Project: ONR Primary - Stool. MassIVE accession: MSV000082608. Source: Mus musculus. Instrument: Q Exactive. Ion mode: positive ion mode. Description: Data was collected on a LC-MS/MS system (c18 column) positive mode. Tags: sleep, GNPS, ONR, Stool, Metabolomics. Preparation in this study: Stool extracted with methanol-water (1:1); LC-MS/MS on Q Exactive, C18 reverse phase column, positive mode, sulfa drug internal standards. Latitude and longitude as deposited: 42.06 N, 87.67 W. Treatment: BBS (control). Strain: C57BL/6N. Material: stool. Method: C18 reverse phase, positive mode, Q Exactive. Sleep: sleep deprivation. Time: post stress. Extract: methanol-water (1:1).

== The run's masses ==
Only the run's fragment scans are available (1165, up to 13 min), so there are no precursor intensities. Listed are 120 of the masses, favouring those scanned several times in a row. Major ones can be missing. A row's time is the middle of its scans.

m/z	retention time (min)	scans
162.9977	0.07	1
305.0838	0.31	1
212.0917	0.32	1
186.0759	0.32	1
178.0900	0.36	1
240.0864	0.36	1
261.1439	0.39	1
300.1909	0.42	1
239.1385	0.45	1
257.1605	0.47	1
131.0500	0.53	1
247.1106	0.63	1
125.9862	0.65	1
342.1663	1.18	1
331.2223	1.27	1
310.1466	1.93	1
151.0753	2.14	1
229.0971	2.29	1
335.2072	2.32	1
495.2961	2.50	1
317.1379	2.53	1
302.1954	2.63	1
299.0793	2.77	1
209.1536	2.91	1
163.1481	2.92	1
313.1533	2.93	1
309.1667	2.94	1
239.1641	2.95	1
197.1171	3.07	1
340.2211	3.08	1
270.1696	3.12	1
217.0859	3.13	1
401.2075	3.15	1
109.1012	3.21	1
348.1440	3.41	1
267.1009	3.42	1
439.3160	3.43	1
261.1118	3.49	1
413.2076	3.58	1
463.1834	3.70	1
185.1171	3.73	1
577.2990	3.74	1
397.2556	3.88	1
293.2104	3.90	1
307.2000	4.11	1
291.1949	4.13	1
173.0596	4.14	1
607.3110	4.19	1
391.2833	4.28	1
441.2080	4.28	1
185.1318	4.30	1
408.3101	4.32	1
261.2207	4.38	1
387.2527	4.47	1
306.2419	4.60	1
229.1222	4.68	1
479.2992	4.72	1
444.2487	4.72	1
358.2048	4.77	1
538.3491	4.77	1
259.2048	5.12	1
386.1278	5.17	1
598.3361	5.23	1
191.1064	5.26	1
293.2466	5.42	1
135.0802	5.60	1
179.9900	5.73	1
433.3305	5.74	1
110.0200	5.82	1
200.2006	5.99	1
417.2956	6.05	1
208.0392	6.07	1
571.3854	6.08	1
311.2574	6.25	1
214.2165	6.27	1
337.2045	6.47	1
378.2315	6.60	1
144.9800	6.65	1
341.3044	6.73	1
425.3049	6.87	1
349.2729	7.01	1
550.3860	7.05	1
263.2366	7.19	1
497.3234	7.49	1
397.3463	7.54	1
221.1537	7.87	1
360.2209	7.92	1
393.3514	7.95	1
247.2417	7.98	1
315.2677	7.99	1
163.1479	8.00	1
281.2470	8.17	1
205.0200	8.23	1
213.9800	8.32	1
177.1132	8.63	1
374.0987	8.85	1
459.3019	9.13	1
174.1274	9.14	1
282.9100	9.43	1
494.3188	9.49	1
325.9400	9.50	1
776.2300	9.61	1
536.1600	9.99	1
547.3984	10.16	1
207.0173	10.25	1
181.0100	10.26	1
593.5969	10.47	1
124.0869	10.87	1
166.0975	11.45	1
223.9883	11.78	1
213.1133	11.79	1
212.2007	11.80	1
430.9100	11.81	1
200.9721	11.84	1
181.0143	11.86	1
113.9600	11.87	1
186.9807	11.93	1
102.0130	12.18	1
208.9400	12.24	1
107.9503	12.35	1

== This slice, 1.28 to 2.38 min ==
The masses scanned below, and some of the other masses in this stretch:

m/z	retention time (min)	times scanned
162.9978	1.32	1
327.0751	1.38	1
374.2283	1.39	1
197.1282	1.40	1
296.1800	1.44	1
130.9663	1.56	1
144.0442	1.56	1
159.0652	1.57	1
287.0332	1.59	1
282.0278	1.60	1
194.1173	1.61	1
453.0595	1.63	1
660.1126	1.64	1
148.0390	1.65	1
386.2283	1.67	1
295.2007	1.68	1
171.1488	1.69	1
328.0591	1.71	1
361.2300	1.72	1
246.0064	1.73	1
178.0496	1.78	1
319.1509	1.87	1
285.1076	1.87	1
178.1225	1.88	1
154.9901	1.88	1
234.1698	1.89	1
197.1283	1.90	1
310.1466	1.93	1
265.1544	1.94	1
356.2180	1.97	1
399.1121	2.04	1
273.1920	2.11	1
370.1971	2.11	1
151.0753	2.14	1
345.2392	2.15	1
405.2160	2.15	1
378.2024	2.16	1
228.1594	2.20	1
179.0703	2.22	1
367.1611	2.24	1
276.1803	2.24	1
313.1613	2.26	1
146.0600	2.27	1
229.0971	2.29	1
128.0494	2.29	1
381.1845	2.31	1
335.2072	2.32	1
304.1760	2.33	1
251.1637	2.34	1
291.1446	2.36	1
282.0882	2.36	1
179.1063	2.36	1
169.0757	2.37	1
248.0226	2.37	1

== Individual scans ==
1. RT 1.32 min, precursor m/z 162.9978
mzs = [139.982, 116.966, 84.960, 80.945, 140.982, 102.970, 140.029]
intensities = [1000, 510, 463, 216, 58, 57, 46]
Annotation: Reads as inorganic or metal-containing ion.

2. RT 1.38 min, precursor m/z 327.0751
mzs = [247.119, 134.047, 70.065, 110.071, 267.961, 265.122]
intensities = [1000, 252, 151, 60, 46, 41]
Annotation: Tentative composition C12H15N4O5S+.
Fragment ions:
247.119 = C12H15N4O2+ (SO3 lost)
134.047 = C7H6N2O+•
110.071 = C5H8N3+
70.065 = C4H8N+

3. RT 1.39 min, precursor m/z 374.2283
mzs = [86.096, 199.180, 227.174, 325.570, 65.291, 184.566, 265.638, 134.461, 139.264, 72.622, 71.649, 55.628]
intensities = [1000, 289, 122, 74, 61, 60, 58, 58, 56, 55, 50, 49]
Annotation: C17H32N3O6+; most likely C17H31N3O6 as [M+H]+. No structure assigned.
Fragment ions:
227.174 = C12H23N2O2+ (C5H9NO4 lost)
199.180 = C11H23N2O+ (C6H9NO5 lost)
86.096 = C5H12N+
Structure candidates for C17H31N3O6 [M+H]+, most likely first:
Ile-Ile-Glu, CCC(C)C(N)C(=O)NC(C(=O)NC(CCC(=O)O)C(=O)O)C(C)CC, p=0.06
Leu-Leu-Glu, CC(C)CC(N)C(=O)NC(CC(C)C)C(=O)NC(CCC(=O)O)C(=O)O, p=0.06
Ile-Leu-Glu, CCC(C)C(N)C(=O)NC(CC(C)C)C(=O)NC(CCC(=O)O)C(=O)O, p=0.05
none of these, p=0.83

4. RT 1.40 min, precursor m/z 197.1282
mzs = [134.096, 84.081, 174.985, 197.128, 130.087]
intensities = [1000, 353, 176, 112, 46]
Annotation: [M+H]+ of C10H16N2O2, probably alpha-Amino-1H-pyrrole-1-hexanoic acid, NC(CCCCn1cccc1)C(=O)O.
Fragment ions:
197.128 = precursor
134.096 = C9H12N+ (CH5NO2 lost)
130.087 = C6H12NO2+ (C4H5N lost)
84.081 = C5H10N+ (C5H7NO2 lost)
Structure candidates for C10H16N2O2 [M+H]+, most likely first:
alpha-Amino-1H-pyrrole-1-hexanoic acid, NC(CCCCn1cccc1)C(=O)O, p=0.72
none of these, p=0.28

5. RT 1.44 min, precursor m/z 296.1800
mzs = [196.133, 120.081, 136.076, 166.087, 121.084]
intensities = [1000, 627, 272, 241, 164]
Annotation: Fragments with one fitting formula: 136.076 C8H10NO+, 120.081 C8H10N+. Commonly read as 136.076 (tyrosine immonium), 120.081 (phenylalanine immonium), though other structures fit. No confident formula. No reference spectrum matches.

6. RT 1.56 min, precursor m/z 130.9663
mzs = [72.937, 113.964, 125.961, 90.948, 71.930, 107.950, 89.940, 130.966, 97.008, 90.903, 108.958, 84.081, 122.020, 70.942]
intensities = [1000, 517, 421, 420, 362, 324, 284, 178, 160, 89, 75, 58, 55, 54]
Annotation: Reads as inorganic or metal-containing ion.

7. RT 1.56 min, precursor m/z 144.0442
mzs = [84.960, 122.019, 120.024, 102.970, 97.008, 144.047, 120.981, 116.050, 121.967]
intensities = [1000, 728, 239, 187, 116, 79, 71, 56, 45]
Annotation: Tentative composition C9H6NO+. This scan alone may not settle the call. Much of the strong signal is not assigned to this ion.

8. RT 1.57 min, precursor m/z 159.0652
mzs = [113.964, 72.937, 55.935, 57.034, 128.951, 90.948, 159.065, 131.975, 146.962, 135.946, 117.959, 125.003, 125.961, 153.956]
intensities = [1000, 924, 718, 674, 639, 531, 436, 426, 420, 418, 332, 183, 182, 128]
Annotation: Tentative composition C7H11O4+. This scan alone may not settle the call. Much of the strong signal is not assigned to this ion.

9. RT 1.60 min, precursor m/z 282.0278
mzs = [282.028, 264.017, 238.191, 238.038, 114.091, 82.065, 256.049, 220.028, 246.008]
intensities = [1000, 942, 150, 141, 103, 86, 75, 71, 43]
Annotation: Losses from the precursor: H2O to 264.017, CO2 to 238.038. Tentative formulas, best first: C8H12NO8S+, score 0.81. Top candidate: [M+H]+ of C8H11NO8S. If C8H12NO8S+: assigned ions: 264.017 C8H10NO7S+, 238.038 C7H12NO6S+, 220.028 C7H10NO5S+, 114.091 C6H12NO+, 82.065 C5H8N+. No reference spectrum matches.

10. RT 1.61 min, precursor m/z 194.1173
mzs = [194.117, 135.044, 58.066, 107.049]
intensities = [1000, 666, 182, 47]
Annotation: C11H16NO2+; most likely C11H16NO2 as [M]+. No structure assigned.
Fragment ions:
194.117 = precursor
135.044 = C8H7O2+ (C3H9N lost)
107.049 = C7H7O+ (C4H9NO lost)
58.066 = C3H8N+ (C8H8O2 lost)
Structure candidates for C11H16NO2 [M]+, most likely first:
(4-carboxyphenyl)methyl-trimethylazanium, C[N+](C)(C)Cc1ccc(C(=O)O)cc1, p=0.50
(3-carboxyphenyl)methyl-trimethylazanium, C[N+](C)(C)Cc1cccc(C(=O)O)c1, p=0.06
none of these, p=0.44

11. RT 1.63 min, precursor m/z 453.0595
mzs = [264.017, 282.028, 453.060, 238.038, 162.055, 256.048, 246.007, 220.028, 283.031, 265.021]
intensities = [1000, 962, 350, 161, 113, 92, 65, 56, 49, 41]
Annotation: Tentative formulas, best first: C18H17N2O10S+, score 0.89. Top candidate: [M+H]+ of C18H16N2O10S. If C18H17N2O10S+: peaks explained: 282.028 C8H12NO8S+, 264.017 C8H10NO7S+, 246.007 C8H8NO6S+, 220.028 C7H10NO5S+, 162.055 C9H8NO2+. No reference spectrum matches.

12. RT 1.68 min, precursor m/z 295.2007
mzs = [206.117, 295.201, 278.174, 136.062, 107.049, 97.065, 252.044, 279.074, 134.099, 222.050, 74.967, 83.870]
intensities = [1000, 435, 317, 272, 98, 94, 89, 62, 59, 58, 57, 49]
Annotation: The ion is C16H27N2O3+. This scan alone may not settle the call.
Fragment ions:
295.201 = precursor
278.174 = C16H24NO3+ (NH3 lost)
206.117 = C12H16NO2+ (C4H11NO lost)
107.049 = C7H7O+ (C9H20N2O2 lost)
97.065 = C6H9O+ (C10H18N2O2 lost)

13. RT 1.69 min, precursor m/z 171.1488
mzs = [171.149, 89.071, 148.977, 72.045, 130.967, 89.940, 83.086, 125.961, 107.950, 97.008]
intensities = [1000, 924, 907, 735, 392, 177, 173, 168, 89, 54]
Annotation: Tentatively 3-Cyclohexyl-1,1-dimethylurea, CN(C)C(=O)NC1CCCCC1 (C9H18N2O, [M+H]+).
Fragment ions:
171.149 = precursor
89.071 = C3H9N2O+ (C6H10 lost)
83.086 = C6H11+ (C3H8N2O lost)
72.045 = C3H6NO+ (C6H13N lost)
Structure candidates for C9H18N2O [M+H]+, most likely first:
3-Cyclohexyl-1,1-dimethylurea, CN(C)C(=O)NC1CCCCC1, p=0.60
none of these, p=0.40

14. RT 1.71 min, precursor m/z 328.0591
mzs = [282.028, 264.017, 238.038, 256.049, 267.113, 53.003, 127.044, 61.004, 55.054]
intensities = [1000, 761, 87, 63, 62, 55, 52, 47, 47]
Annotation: Tentative formulas, best first: C13H15NO7P+, score 0.10. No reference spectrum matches.

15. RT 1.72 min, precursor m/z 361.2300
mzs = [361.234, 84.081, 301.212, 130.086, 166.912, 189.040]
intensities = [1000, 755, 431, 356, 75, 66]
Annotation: Fragments with one fitting formula: 130.086 C6H12NO2+, 84.081 C5H10N+. Commonly read as 84.081 (lysine or pipecolate immonium), though other structures fit. No confident formula. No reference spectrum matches.

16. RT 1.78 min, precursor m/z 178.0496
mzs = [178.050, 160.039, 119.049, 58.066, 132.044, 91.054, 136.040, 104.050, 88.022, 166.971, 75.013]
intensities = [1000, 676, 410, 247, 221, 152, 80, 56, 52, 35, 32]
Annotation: The ion is C9H8NO3+.
Fragment ions:
178.050 = precursor
160.039 = C9H6NO2+ (H2O lost)
136.040 = C7H6NO2+ (C2H2O lost)
132.044 = C8H6NO+ (CH2O2 lost)
119.049 = C8H7O+ (CHNO2 lost)
104.050 = C7H6N+ (C2H2O3 lost)
91.054 = C7H7+ (C2HNO3 lost)

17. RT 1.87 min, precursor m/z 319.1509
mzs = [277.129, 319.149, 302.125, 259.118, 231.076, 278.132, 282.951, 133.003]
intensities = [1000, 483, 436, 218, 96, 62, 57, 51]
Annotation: Tentative composition C14H19N6O3+.
Fragment ions:
319.149 = precursor
302.125 = C14H16N5O3+ (NH3 lost)
277.129 = C13H17N4O3+ (CH2N2 lost)
259.118 = C13H15N4O2+ (CH4N2O lost)
231.076 = C12H11N2O3+ (C2H8N4 lost)

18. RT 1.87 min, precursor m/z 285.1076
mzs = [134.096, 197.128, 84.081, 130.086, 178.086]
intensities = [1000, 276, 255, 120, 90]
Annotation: Tentative formulas, best first: C12H17N2O6+, score 0.85. Top candidate: [M+H]+ of C12H16N2O6. If C12H17N2O6+: peaks explained: 197.128 C10H17N2O2+, 178.086 C10H12NO2+, 134.096 C9H12N+, 130.086 C6H12NO2+, 84.081 C5H10N+. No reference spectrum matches.

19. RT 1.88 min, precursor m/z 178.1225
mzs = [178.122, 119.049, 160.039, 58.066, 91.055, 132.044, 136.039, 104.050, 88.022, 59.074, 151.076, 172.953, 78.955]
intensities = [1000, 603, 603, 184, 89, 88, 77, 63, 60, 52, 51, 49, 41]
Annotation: C11H16NO+; most likely C11H15NO as [M+H]+. No structure assigned.
Fragment ions:
178.122 = precursor
119.049 = C8H7O+ (C3H9N lost)
104.050 = C7H6N+ (C4H10O lost)
91.055 = C7H7+ (C4H9NO lost)
58.066 = C3H8N+ (C8H8O lost)

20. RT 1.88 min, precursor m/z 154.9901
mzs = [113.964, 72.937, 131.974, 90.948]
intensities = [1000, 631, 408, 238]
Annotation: Reads as inorganic or metal-containing ion.

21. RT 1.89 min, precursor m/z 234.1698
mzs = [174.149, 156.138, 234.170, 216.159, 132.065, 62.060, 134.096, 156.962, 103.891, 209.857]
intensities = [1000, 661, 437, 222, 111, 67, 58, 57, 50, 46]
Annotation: C11H24NO4+; most likely C11H23NO4 as [M+H]+. No structure assigned.
Fragment ions:
234.170 = precursor
216.159 = C11H22NO3+ (H2O lost)
174.149 = C9H20NO2+ (C2H4O2 lost)
156.138 = C9H18NO+ (C2H6O3 lost)
134.096 = C9H12N+
132.065 = C5H10NO3+ (C6H14O lost)
62.060 = C2H8NO+ (C9H16O3 lost)
Structure candidates for C11H23NO4 [M+H]+, most likely first:
CCCCCC(O)C(CC(=O)O)NCCO (in silico), p=0.10
none of these, p=0.90

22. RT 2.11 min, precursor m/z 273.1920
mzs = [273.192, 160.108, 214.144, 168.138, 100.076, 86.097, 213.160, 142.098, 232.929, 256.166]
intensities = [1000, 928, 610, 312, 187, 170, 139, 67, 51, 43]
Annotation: C12H25N4O3+; most likely C12H24N4O3 as [M+H]+. No structure assigned.
Fragment ions:
273.192 = precursor
256.166 = C12H22N3O3+ (NH3 lost)
214.144 = C11H20NO3+ (CH5N3 lost)
213.160 = C11H21N2O2+ (CH4N2O lost)
168.138 = C10H18NO+ (C2H7N3O2 lost)
160.108 = C6H14N3O2+ (C6H11NO lost)
142.098 = C6H12N3O+ (C6H13NO2 lost)
100.076 = C5H10NO+ (C7H15N3O2 lost)
86.097 = C5H12N+ (C7H13N3O3 lost)
Structure candidates for C12H24N4O3 [M+H]+, most likely first:
CCC(C)C(NC(=O)CCCCNC(=N)N)C(=O)O (in silico), p=0.18
CC(C)CC(NC(=O)CCCCNC(=N)N)C(=O)O (in silico), p=0.04
none of these, p=0.78

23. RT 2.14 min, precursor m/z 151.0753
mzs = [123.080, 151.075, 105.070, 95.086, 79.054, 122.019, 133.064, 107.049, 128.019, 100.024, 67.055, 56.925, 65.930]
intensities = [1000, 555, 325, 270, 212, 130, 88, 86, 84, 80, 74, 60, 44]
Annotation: The ion is C9H11O2+.
Fragment ions:
151.075 = precursor
133.064 = C9H9O+ (H2O lost)
123.080 = C8H11O+ (CO lost)
107.049 = C7H7O+ (C2H4O lost)
105.070 = C8H9+ (CH2O2 lost)
95.086 = C7H11+ (C2O2 lost)
79.054 = C6H7+ (C3H4O2 lost)
67.055 = C5H7+ (C4H4O2 lost)

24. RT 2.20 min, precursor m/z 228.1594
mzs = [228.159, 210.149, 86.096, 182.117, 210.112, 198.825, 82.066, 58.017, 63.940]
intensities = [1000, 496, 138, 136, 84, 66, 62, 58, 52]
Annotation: The ion is C12H22NO3+.
Fragment ions:
228.159 = precursor
210.149 = C12H20NO2+ (H2O lost)
182.117 = C10H16NO2+ (C2H6O lost)
86.096 = C5H12N+ (C7H10O3 lost)
82.066 = C5H8N+ (C7H14O3 lost)

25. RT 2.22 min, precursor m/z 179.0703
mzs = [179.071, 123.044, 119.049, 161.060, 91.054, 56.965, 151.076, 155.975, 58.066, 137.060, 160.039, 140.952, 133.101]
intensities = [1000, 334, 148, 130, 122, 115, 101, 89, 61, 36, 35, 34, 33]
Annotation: The ion is C10H11O3+.
Fragment ions:
179.071 = precursor
161.060 = C10H9O2+ (H2O lost)
151.076 = C9H11O2+ (CO lost)
137.060 = C8H9O2+ (C2H2O lost)
123.044 = C7H7O2+ (C3H4O lost)
119.049 = C8H7O+ (C2H4O2 lost)
91.054 = C7H7+ (C3H4O3 lost)

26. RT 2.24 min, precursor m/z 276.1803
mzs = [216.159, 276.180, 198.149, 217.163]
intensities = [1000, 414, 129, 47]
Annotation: C13H26NO5+; most likely C13H25NO5 as [M+H]+. No structure assigned.
Fragment ions:
276.180 = precursor
216.159 = C11H22NO3+ (C2H4O2 lost)
198.149 = C11H20NO2+ (C2H6O3 lost)

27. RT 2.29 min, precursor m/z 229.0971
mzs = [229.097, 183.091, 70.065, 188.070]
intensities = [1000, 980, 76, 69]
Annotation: Tentative composition C13H13N2O2+.
Fragment ions:
229.097 = precursor
188.070 = C11H10NO2+ (C2H3N lost)
183.091 = C12H11N2+ (CH2O2 lost)
70.065 = C4H8N+ (C9H5NO2 lost)
Structure candidates for C13H12N2O2 [M+H]+, most likely first:
CC1=NC(C(=O)O)Cc2c1[nH]c1ccccc21, p=0.32
none of these, p=0.68

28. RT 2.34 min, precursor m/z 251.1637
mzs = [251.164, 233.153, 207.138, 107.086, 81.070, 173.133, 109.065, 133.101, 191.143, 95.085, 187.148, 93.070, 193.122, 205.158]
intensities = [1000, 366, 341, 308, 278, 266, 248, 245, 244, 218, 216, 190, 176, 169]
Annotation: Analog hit: Dihydroartemisinin | CC1CCC2C(C)C(O)OC3OC4(C)CCC1C32OO4 | [M+H-2H2O]+ | delta +2.0157 | +H2. Ion formula C15H23O3+. Probably two more hydrogens (a reduced form); the site is not known. The formula is firmer than the structure.
Fragment ions:
251.164 = precursor
233.153 = C15H21O2+ (H2O lost)
205.158 = C14H21O+ (CH2O2 lost)
193.122 = C12H17O2+ (C3H6O lost)
191.143 = C13H19O+ (C2H4O2 lost)
187.148 = C14H19+ (CH2O2 + H2O lost)
173.133 = C13H17+ (C2H6O3 lost)
133.101 = C10H13+ (C5H10O3 lost)
109.065 = C7H9O+ (C8H14O2 lost)
107.086 = C8H11+ (C7H12O3 lost)
95.085 = C7H11+ (C8H12O3 lost)
93.070 = C7H9+ (C8H14O3 lost)
81.070 = C6H9+ (C9H14O3 lost)

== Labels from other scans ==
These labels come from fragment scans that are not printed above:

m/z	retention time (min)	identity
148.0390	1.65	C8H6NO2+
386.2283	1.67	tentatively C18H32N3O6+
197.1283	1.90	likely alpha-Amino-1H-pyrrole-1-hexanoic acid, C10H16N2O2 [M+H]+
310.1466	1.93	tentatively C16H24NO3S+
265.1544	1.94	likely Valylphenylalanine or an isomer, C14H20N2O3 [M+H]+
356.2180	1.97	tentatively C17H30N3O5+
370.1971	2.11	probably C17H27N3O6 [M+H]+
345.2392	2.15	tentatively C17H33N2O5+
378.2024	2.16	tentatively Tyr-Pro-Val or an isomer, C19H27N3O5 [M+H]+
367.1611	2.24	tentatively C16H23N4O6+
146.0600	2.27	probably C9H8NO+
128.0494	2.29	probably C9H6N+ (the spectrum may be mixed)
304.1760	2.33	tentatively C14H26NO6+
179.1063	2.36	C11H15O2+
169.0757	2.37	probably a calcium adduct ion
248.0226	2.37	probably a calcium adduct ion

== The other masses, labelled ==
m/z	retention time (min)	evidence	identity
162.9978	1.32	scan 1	probably an inorganic or metal-containing ion
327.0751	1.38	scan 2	tentatively C12H15N4O5S+
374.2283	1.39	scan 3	probably C17H31N3O6 [M+H]+
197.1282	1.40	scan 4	likely alpha-Amino-1H-pyrrole-1-hexanoic acid, C10H16N2O2 [M+H]+
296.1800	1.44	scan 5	no label
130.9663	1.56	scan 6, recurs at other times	probably an inorganic or metal-containing ion (perhaps background, or a peak's tail)
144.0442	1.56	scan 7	tentatively C9H6NO+ (the spectrum may be mixed)
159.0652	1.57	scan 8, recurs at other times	tentatively C7H11O4+ (the spectrum may be mixed) (perhaps background, or a peak's tail)
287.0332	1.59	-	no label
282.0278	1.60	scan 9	no label
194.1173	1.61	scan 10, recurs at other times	probably C11H16NO2 [M]+ (perhaps background, or a peak's tail)
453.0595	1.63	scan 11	no label
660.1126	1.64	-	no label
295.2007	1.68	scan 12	probably C16H27N2O3+
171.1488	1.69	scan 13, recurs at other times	tentatively 3-Cyclohexyl-1,1-dimethylurea, C9H18N2O [M+H]+ (perhaps background, or a peak's tail)
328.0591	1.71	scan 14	no label
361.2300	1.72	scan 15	no label
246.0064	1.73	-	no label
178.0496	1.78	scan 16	C9H8NO3+
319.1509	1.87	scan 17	tentatively C14H19N6O3+
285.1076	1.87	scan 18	no label
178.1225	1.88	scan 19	probably C11H15NO [M+H]+
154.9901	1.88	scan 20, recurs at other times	probably an inorganic or metal-containing ion (perhaps background, or a peak's tail)
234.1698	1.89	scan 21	probably C11H23NO4 [M+H]+
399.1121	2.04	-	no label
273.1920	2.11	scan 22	probably C12H24N4O3 [M+H]+
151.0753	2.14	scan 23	C9H11O2+
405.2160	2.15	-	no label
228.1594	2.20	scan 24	C12H22NO3+
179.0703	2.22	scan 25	C10H11O3+
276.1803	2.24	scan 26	probably C13H25NO5 [M+H]+
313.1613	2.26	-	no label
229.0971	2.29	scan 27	tentatively C13H13N2O2+
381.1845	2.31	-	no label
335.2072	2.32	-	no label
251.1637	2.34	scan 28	C15H23O3+
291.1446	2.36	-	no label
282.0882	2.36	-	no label